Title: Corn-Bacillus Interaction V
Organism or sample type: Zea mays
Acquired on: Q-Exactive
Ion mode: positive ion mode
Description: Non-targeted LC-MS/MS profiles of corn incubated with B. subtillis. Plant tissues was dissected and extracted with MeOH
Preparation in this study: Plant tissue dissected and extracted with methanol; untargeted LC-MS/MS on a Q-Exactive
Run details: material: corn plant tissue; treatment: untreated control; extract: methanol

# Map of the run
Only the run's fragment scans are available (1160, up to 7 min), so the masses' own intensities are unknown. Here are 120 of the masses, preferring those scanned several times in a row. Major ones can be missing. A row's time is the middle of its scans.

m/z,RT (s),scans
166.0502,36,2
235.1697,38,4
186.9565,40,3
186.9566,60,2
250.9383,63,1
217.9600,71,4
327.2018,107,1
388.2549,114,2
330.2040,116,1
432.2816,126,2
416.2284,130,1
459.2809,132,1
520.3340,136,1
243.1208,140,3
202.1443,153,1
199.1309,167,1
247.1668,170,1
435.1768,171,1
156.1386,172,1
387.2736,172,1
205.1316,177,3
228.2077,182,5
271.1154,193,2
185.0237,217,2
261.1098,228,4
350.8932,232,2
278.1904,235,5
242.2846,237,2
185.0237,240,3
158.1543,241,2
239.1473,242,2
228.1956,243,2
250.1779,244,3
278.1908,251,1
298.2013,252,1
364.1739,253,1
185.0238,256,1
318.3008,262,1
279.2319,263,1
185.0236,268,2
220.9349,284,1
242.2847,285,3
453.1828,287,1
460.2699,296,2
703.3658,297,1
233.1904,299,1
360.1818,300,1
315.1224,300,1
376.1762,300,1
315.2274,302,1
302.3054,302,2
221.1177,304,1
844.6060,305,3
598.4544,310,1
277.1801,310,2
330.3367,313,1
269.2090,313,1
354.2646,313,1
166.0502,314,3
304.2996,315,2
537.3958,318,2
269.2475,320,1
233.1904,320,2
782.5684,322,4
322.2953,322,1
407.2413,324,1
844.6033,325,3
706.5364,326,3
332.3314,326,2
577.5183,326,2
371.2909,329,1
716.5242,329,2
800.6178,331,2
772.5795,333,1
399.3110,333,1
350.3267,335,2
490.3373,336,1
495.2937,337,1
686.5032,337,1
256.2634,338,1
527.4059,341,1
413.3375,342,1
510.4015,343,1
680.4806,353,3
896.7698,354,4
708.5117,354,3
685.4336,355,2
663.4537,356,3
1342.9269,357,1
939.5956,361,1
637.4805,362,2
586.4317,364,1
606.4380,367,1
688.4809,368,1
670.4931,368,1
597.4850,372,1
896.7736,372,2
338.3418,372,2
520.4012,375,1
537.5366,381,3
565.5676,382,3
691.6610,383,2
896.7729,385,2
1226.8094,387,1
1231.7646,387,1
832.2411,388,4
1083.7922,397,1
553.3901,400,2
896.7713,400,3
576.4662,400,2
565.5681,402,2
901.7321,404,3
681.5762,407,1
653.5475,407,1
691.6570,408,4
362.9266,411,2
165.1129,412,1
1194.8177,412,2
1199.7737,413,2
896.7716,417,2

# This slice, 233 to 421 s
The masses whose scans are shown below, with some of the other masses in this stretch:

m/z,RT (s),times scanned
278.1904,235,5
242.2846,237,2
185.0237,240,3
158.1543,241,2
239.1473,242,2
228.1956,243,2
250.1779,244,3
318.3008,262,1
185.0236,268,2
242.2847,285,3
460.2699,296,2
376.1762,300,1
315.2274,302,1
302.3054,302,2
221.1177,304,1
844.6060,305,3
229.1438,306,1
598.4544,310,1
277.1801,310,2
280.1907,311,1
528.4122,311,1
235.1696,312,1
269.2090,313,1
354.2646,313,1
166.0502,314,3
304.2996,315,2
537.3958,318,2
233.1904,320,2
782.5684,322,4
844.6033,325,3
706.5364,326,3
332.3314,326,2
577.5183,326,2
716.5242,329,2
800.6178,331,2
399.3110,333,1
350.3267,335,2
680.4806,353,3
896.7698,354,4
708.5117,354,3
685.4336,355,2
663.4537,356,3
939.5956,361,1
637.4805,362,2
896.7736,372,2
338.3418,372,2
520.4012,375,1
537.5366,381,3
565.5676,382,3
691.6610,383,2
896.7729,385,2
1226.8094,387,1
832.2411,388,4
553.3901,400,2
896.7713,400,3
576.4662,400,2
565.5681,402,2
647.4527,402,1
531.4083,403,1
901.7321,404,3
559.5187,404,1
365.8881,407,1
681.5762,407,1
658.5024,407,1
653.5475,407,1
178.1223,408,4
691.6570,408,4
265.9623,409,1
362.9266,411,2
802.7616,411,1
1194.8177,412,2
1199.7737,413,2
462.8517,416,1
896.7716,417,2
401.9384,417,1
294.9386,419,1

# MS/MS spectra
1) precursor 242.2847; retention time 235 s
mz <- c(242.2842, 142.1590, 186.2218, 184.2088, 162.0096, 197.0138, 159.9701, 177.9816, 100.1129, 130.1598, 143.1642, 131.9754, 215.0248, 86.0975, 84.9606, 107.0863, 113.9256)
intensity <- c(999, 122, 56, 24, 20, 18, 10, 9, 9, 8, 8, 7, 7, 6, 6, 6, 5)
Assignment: C16H36N, seen as [M]+; assigned to Tetrabutylammonium, CCCC[N+](CCCC)(CCCC)CCCC.
Candidates for C16H36N [M]+, with the chance of each: Tetrabutylammonium, CCCC[N+](CCCC)(CCCC)CCCC, p=94%; something else, p=6%
Fragment ions: 86.0975 C5H12N+ loss of C11H24; 100.1129 C6H14N+ loss of C10H22; 130.1598 C8H20N+ loss of C8H16; 142.1590 C9H20N+ loss of C7H16; 186.2218 C12H28N+ loss of C4H8; 242.2842 C16H36N+ (precursor)

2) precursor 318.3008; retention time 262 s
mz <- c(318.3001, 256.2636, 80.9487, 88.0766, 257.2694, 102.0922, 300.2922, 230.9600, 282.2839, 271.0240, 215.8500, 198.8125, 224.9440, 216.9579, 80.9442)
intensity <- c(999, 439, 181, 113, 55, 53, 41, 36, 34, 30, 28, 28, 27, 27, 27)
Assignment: Ion formula C18H40NO3+; adduct and structure open.
Fragment ions: 88.0766 C4H10NO+; 102.0922 C5H12NO+; 256.2636 C16H34NO+ loss of C2H6O2; 318.3001 C18H40NO3+ (precursor)

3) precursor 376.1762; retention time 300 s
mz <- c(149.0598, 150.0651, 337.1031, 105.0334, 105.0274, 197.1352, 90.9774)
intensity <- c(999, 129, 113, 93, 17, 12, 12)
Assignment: C20H22O6, seen as [M+NH4]+; assigned to Triethylene glycol dibenzoate, O=C(OCCOCCOCCOC(=O)c1ccccc1)c1ccccc1. Class: Benzene and substituted derivatives.
Candidates for C20H22O6 [M+NH4]+, with the chance of each: Triethylene glycol dibenzoate, O=C(OCCOCCOCCOC(=O)c1ccccc1)c1ccccc1, p=90%; something else, p=10%
Fragment ions: 105.0334 C7H5O+ benzoyl; 149.0598 C9H9O2+ (*CCOC(=O)c1ccccc1)

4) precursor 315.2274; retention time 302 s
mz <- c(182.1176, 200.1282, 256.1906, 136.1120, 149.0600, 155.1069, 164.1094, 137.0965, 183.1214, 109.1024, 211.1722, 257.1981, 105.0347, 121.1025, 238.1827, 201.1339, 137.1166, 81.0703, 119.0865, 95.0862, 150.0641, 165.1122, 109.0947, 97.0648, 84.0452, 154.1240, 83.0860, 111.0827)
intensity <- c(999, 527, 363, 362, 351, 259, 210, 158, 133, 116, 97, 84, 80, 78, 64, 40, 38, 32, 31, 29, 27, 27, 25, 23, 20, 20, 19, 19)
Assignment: Ion formula C16H31N2O4+; adduct and structure open.
Fragment ions: 136.1120 C9H14N+ loss of C7H17NO4; 137.0965 C9H13O+ loss of C7H18N2O3; 149.0600 C9H9O2+; 155.1069 C9H15O2+ loss of C7H16N2O2; 182.1176 C10H16NO2+ loss of C6H15NO2; 200.1282 C10H18NO3+ loss of C6H13NO; 256.1906 C14H26NO3+ loss of C2H5NO

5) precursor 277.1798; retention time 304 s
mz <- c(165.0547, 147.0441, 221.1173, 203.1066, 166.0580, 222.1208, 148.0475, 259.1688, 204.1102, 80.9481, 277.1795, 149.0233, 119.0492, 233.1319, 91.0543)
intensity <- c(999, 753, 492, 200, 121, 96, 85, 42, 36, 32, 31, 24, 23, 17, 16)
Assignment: Ion formula C17H25O3+; adduct and structure open. Class: Cinnamic acids and derivatives.
Fragment ions: 147.0441 C9H7O2+ loss of C8H18O; 165.0547 C9H9O3+ loss of C8H16; 203.1066 C13H15O2+ loss of C4H10O; 221.1173 C13H17O3+ loss of C4H8; 259.1688 C17H23O2+ loss of H2O; 277.1795 C17H25O3+ (precursor)

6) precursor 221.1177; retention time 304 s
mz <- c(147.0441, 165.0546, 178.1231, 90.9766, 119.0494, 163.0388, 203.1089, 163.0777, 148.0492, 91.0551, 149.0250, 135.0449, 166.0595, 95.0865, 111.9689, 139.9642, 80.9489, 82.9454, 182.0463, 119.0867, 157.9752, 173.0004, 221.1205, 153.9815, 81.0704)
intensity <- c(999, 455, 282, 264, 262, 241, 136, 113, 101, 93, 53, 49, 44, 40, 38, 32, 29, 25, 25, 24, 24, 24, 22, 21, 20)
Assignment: Likely formula C13H16O3 ([M+H]+, ion C13H17O3+).
Candidates for C13H16O3 [M+H]+, with the chance of each: butyl (E)-3-(4-hydroxyphenyl)prop-2-enoate, CCCCOC(=O)C=Cc1ccc(O)cc1, p=12%; butan-2-yl (E)-3-(4-hydroxyphenyl)prop-2-enoate, CCC(C)OC(=O)C=Cc1ccc(O)cc1, p=5%; 3-(4-butoxyphenyl)prop-2-enoic acid, CCCCOc1ccc(C=CC(=O)O)cc1, p=4%; something else, p=79%
Fragment ions: 91.0551 C7H7+ loss of C6H10O3; 119.0494 C8H7O+ loss of C5H10O2; 135.0449 C8H7O2+ loss of C5H10O; 147.0441 C9H7O2+ loss of C4H10O; 163.0388 C9H7O3+ loss of C4H10; 165.0546 C9H9O3+ loss of C4H8

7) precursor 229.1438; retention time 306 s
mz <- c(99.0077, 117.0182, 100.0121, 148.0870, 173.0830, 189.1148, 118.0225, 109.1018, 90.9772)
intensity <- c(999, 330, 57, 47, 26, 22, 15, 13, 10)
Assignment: Likely formula C12H20O4 ([M+H]+, ion C12H21O4+). Class: Fatty Acyls.
Fragment ions: 99.0077 C4H3O3+ loss of C8H18O; 117.0182 C4H5O4+ loss of C8H16

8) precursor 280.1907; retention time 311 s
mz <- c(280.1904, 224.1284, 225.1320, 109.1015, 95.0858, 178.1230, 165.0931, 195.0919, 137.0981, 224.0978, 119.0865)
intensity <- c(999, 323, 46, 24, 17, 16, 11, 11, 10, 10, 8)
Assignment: Likely formula C16H25NO3 ([M+H]+, ion C16H26NO3+).
Fragment ions: 95.0858 C7H11+ loss of C9H15NO3; 109.1015 C8H13+ loss of C8H13NO3; 178.1230 C11H16NO+ loss of C5H10O2; 224.1284 C12H18NO3+ loss of C4H8; 280.1904 C16H26NO3+ (precursor)

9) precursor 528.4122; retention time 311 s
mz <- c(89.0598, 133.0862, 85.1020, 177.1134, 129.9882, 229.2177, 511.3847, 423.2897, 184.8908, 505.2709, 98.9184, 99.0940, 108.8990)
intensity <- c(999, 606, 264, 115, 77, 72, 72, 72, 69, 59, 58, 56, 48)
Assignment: Likely formula C26H54O9 ([M+NH4]+, ion C26H58NO9+). Class: Organooxygen compounds.
Candidates for C26H54O9 [M+NH4]+, with the chance of each: CCCCCCCCCCOCCOCCOCCOCCOCCOCCOCCOCCO, p=47%; CC(C)CCCCCCCOCCOCCOCCOCCOCCOCCOCCOCCO, p=8%; CCCCCC(CCC)COCCOCCOCCOCCOCCOCCOCCOCCO, p=4%; something else, p=41%
Fragment ions: 85.1020 C6H13+; 89.0598 C4H9O2+; 133.0862 C6H13O3+; 511.3847 C26H55O9+ loss of NH3

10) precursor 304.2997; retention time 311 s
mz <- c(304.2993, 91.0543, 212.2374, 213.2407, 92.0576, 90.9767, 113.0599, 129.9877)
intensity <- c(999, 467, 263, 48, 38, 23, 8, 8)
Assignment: [M]+ of C21H38N: Benzododecinium, CCCCCCCCCCCC[N+](C)(C)Cc1ccccc1, or an isomer much like it.
Fragment ions: 91.0543 C7H7+; 212.2374 C14H30N+ loss of C7H8; 304.2993 C21H38N+ (precursor)

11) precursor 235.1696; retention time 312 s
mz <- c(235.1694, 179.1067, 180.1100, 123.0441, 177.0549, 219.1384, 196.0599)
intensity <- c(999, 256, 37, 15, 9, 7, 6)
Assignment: C15H22O2, seen as [M+H]+; assigned to 3,5-Ditert-butyl-4-hydroxybenzaldehyde, CC(C)(C)c1cc(C=O)cc(C(C)(C)C)c1O.
Candidates for C15H22O2 [M+H]+, with the chance of each: 3,5-Ditert-butyl-4-hydroxybenzaldehyde, CC(C)(C)c1cc(C=O)cc(C(C)(C)C)c1O, p=91%; 3,5-Di-tert-butylsalicylaldehyde, CC(C)(C)c1cc(C=O)c(O)c(C(C)(C)C)c1, p=5%; something else, p=4%
Fragment ions: 123.0441 C7H7O2+ loss of C8H16; 179.1067 C11H15O2+ (*c1cc(C=O)cc(C(C)(C)C)c1O); 235.1694 C15H23O2+ (precursor)

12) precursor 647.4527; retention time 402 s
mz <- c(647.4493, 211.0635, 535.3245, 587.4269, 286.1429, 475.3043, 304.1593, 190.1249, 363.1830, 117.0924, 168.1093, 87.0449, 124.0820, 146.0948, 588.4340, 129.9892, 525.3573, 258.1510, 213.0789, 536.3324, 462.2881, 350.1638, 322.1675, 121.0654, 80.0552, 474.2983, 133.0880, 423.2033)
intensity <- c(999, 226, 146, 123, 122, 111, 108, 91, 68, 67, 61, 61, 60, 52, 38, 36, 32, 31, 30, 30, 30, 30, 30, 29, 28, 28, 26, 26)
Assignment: Ion formula C36H64NaO8+; adduct and structure open. This scan alone may not settle the call.

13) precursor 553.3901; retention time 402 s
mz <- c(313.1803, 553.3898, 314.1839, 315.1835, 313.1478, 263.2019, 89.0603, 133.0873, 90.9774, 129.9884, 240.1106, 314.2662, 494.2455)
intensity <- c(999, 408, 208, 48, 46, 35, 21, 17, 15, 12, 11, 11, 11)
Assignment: Likely formula C30H58O5S ([M+Na]+, ion C30H58NaO5S+).
Candidates for C30H58O5S [M+Na]+, with the chance of each: Didodecyl 3,3'-sulphinylbispropionate, CCCCCCCCCCCCOC(=O)CC[S+]([O-])CCC(=O)OCCCCCCCCCCCC, p=37%; something else, p=63%
Fragment ions: 313.1803 C15H30NaO3S+; 553.3898 C30H58NaO5S+ (precursor)

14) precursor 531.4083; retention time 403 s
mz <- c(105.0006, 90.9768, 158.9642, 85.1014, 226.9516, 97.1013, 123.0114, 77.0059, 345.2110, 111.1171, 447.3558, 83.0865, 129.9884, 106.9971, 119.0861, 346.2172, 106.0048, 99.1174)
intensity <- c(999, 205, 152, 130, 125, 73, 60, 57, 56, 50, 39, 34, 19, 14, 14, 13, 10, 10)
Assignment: Appears at about the same time as scan 13, and together they fit one molecule, C30H58O5S, as [M+Na]+ there and [M+H]+ here. So this ion is probably C30H59O5S+.
Candidates for C30H58O5S [M+H]+, with the chance of each: Didodecyl 3,3'-sulphinylbispropionate, CCCCCCCCCCCCOC(=O)CC[S+]([O-])CCC(=O)OCCCCCCCCCCCC, p=20%; CCCCCCCCCCCCOC(=O)CCSCC(O)C(=O)OCCCCCCCCCCCC, p=7%; CCCCCCCCCCCCOC(=O)CCSCCC(=O)OCCCCCCCCCCCCO (in silico), p=6%; CCCCCCCCCCCCOC(=O)CCSCCC(=O)OCCCCCCC(O)CCCCC, p=5%; something else, p=62%
Fragment ions: 77.0059 C2H5OS+; 85.1014 C6H13+; 97.1013 C7H13+; 105.0006 C3H5O2S+; 111.1171 C8H15+; 123.0114 C3H7O3S+; 345.2110 C18H33O4S+ loss of C12H26O

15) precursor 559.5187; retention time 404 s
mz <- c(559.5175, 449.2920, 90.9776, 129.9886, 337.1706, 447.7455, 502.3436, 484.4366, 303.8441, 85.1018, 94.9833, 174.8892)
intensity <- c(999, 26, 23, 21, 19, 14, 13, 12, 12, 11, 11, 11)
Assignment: Tentative composition C36H67N2O2+. This scan alone may not settle the call.

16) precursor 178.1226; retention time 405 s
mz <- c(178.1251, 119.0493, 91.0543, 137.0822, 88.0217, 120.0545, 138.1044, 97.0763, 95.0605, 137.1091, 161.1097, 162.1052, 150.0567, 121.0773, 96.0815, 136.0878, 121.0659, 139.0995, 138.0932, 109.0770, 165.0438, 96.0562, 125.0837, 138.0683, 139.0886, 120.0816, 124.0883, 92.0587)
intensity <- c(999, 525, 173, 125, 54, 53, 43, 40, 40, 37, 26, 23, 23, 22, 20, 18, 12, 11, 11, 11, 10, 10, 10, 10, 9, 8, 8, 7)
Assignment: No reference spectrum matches. Tentative formulas, best first: C11H16NO+, score 0.49. Mass differences fit C3H9N to 119.0493.

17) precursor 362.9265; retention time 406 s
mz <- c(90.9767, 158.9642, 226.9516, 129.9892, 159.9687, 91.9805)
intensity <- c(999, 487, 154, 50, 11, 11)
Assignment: Reads as salt cluster ion.

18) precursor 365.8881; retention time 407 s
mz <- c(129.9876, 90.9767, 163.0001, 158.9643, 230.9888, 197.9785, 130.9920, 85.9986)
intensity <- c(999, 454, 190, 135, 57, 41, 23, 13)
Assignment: Reads as inorganic or metal-containing ion.

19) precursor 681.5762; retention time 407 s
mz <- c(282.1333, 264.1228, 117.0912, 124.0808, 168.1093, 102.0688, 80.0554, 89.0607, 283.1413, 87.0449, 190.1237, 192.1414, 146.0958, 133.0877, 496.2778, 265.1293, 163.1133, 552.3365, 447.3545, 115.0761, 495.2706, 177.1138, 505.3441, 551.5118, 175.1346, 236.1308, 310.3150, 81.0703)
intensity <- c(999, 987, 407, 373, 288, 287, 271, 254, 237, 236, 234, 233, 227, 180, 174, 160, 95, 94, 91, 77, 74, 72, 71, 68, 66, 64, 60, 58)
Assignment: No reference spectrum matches. Formula: undetermined.

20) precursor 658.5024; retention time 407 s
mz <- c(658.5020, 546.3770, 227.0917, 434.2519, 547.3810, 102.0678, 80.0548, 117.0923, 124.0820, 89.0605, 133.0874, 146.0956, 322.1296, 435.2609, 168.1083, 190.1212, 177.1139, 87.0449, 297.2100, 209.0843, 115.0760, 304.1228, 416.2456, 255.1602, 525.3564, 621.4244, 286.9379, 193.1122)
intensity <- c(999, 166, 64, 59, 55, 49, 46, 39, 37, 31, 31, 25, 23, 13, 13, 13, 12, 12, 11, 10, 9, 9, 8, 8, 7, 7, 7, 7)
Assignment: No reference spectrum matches. Formula: undetermined.

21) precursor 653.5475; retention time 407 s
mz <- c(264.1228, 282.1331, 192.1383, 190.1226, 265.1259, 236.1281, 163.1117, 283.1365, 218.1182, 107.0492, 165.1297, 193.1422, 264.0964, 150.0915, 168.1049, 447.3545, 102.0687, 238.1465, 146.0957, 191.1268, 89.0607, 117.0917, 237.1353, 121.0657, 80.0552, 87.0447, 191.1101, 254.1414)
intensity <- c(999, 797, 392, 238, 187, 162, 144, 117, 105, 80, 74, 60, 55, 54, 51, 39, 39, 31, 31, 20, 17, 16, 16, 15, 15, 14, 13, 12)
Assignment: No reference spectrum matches. Formula: undetermined.

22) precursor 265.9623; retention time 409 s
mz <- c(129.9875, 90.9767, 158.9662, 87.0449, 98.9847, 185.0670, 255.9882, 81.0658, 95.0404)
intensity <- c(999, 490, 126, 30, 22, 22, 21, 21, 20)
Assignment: Reads as inorganic or metal-containing ion.

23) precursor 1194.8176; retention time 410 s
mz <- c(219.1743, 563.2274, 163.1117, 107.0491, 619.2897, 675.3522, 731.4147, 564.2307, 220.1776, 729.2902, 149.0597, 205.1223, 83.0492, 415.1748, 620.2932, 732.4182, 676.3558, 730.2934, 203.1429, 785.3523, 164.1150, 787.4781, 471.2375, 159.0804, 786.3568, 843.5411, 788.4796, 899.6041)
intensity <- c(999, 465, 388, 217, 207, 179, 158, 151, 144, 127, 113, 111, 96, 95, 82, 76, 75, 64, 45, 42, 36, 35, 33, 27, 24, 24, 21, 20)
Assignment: Likely Antioxidant 1010, CC(C)(C)c1cc(CCC(=O)OCC(COC(=O)CCc2cc(C(C)(C)C)c(O)c(C(C)(C)C)c2)(COC(=O)CCc2cc(C(C)(C)C)c(O)c(C(C)(C)C)c2)COC(=O)CCc2cc(C(C)(C)C)c(O)c(C(C)(C)C)c2)cc(C(C)(C)C)c1O (C73H108O12, [M+NH4]+).
Candidates for C73H108O12 [M+NH4]+, with the chance of each: Antioxidant 1010, CC(C)(C)c1cc(CCC(=O)OCC(COC(=O)CCc2cc(C(C)(C)C)c(O)c(C(C)(C)C)c2)(COC(=O)CCc2cc(C(C)(C)C)c(O)c(C(C)(C)C)c2)COC(=O)CCc2cc(C(C)(C)C)c(O)c(C(C)(C)C)c2)cc(C(C)(C)C)c1O, p=84%; something else, p=16%
Fragment ions: 83.0492 C5H7O+; 107.0491 C7H7O+ hydroxybenzyl; 149.0597 C9H9O2+; 163.1117 C11H15O+; 203.1429 C14H19O+; 205.1223 C13H17O2+; 219.1743 C15H23O+ (*Cc1cc(C(C)(C)C)c(O)c(C(C)(C)C)c1); 415.1748 C23H27O7+; 675.3522 C40H51O9+; 729.2902 C41H45O12+; 731.4147 C44H59O9+; 785.3523 C45H53O12+

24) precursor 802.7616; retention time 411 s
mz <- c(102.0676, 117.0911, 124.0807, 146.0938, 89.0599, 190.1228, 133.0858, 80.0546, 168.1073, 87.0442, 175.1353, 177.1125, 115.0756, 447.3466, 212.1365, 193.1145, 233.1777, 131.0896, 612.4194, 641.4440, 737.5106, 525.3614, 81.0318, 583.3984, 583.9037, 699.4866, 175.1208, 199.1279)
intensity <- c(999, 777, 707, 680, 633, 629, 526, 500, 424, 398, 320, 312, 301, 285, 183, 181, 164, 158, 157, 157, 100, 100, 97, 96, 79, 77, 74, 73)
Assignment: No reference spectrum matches. Formula: undetermined.

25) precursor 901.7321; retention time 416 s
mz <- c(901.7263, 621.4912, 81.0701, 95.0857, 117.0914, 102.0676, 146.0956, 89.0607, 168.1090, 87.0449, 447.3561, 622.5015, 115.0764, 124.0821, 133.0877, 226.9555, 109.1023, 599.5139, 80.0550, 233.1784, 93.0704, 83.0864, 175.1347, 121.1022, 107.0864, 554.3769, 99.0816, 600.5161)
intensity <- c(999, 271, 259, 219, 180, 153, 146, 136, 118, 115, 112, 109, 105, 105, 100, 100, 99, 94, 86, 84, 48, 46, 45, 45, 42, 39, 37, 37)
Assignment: Tentative composition C59H97O6+. This scan alone may not settle the call.
Fragment ions: 81.0701 C6H9+; 83.0864 C6H11+; 87.0449 C4H7O2+; 93.0704 C7H9+; 95.0857 C7H11+; 107.0864 C8H11+; 115.0764 C6H11O2+; 117.0914 C6H13O2+; 121.1022 C9H13+; 621.4912 C41H65O4+; 901.7263 C59H97O6+ (precursor)

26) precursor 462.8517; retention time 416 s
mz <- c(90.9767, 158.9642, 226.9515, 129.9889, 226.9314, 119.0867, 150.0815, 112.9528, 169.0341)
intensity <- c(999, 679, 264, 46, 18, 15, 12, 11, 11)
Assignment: Likely salt cluster ion: C4H8O10Cl2Na6K+.

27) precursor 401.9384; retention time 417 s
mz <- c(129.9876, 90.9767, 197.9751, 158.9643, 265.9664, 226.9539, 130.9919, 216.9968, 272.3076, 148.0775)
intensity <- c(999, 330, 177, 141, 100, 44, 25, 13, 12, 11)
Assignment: Reads as inorganic or metal-containing ion.

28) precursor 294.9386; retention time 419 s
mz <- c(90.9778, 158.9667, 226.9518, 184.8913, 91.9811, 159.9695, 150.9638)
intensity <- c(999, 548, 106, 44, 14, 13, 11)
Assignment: Reads as salt cluster ion.

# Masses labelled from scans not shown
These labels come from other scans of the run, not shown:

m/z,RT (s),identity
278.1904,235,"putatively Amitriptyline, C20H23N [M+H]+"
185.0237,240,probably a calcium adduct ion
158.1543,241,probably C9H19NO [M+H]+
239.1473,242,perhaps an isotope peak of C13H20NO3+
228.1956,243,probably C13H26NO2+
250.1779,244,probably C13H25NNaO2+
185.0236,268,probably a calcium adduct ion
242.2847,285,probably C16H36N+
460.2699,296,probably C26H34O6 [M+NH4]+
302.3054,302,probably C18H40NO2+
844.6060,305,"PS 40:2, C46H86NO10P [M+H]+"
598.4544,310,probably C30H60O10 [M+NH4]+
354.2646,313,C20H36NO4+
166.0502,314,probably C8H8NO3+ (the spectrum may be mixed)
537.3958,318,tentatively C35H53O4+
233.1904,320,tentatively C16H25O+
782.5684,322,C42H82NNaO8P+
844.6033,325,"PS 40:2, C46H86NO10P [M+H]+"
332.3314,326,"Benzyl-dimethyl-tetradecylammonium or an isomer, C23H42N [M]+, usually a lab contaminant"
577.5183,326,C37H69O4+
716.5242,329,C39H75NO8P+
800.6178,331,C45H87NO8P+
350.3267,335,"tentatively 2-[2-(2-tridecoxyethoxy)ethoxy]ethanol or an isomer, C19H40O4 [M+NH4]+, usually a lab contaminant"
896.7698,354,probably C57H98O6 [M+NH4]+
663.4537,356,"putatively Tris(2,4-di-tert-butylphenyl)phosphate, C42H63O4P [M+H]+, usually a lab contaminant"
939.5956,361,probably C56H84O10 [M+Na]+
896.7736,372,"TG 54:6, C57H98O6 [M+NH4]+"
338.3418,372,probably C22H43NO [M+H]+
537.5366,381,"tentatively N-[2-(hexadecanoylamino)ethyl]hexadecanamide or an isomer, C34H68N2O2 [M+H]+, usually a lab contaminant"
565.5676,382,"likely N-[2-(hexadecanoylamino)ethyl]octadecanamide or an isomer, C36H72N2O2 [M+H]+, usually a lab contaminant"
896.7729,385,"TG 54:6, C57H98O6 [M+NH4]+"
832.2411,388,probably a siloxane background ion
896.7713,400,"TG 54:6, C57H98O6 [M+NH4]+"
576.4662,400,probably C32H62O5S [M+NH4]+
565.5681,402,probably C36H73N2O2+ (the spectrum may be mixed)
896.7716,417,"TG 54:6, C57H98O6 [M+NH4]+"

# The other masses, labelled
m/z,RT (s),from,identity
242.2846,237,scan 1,"Tetrabutylammonium, C16H36N [M]+, usually a lab contaminant"
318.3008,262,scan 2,C18H40NO3+
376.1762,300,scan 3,"Triethylene glycol dibenzoate, C20H22O6 [M+NH4]+, usually a lab contaminant"
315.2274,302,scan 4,C16H31N2O4+
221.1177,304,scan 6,probably C13H16O3 [M+H]+
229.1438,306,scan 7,probably C12H20O4 [M+H]+
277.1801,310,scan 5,C17H25O3+
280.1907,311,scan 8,probably C16H25NO3 [M+H]+
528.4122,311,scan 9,probably C26H54O9 [M+NH4]+
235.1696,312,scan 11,"3,5-Ditert-butyl-4-hydroxybenzaldehyde, C15H22O2 [M+H]+, usually a lab contaminant"
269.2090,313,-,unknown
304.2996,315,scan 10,"Benzododecinium or an isomer, C21H38N [M]+, usually a lab contaminant"
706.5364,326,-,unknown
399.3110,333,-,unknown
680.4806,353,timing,"probably [M+NH4]+ of the molecule that gives 663.4537 (putatively Tris(2,4-di-tert-butylphenyl)phosphate), usually a lab contaminant"
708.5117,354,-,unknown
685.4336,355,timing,"probably [M+Na]+ of the molecule that gives 663.4537 (putatively Tris(2,4-di-tert-butylphenyl)phosphate), usually a lab contaminant"
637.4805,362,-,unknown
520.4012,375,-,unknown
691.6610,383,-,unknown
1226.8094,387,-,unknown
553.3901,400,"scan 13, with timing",probably [M+Na]+ of the molecule that gives 531.4083 (C30H58O5S)
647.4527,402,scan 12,probably C36H64NaO8+
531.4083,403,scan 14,probably C30H58O5S [M+H]+
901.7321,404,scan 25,tentatively C59H97O6+
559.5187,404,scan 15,tentatively C36H67N2O2+
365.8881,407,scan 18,probably an inorganic or metal-containing ion
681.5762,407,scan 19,unknown
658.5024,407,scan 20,unknown
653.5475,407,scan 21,unknown
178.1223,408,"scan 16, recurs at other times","unknown (perhaps background, or a peak's tail)"
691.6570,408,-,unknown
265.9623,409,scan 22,probably an inorganic or metal-containing ion
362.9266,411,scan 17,probably a salt cluster ion
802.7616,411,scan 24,unknown
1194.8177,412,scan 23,"likely Antioxidant 1010, C73H108O12 [M+NH4]+, usually a lab contaminant"
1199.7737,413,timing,"probably [M+Na]+ of the molecule that gives 1194.8177 (likely Antioxidant 1010), usually a lab contaminant"
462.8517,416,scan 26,probably a salt cluster ion
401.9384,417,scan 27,probably an inorganic or metal-containing ion
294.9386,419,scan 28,probably a salt cluster ion

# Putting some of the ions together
- At 356 s, 3 masses probably come from one molecule, putatively Tris(2,4-di-tert-butylphenyl)phosphate (C42H63O4P), usually a lab contaminant: 663.4537 [M+H]+, 685.4336 [M+Na]+ and 680.4806 [M+NH4]+.
- At 403 s, 2 masses probably come from one molecule, C30H58O5S: 531.4083 [M+H]+ and 553.3901 [M+Na]+.
- At 412 s, 2 masses probably come from one molecule, likely Antioxidant 1010 (C73H108O12), usually a lab contaminant: 1194.8177 [M+NH4]+ and 1199.7737 [M+Na]+.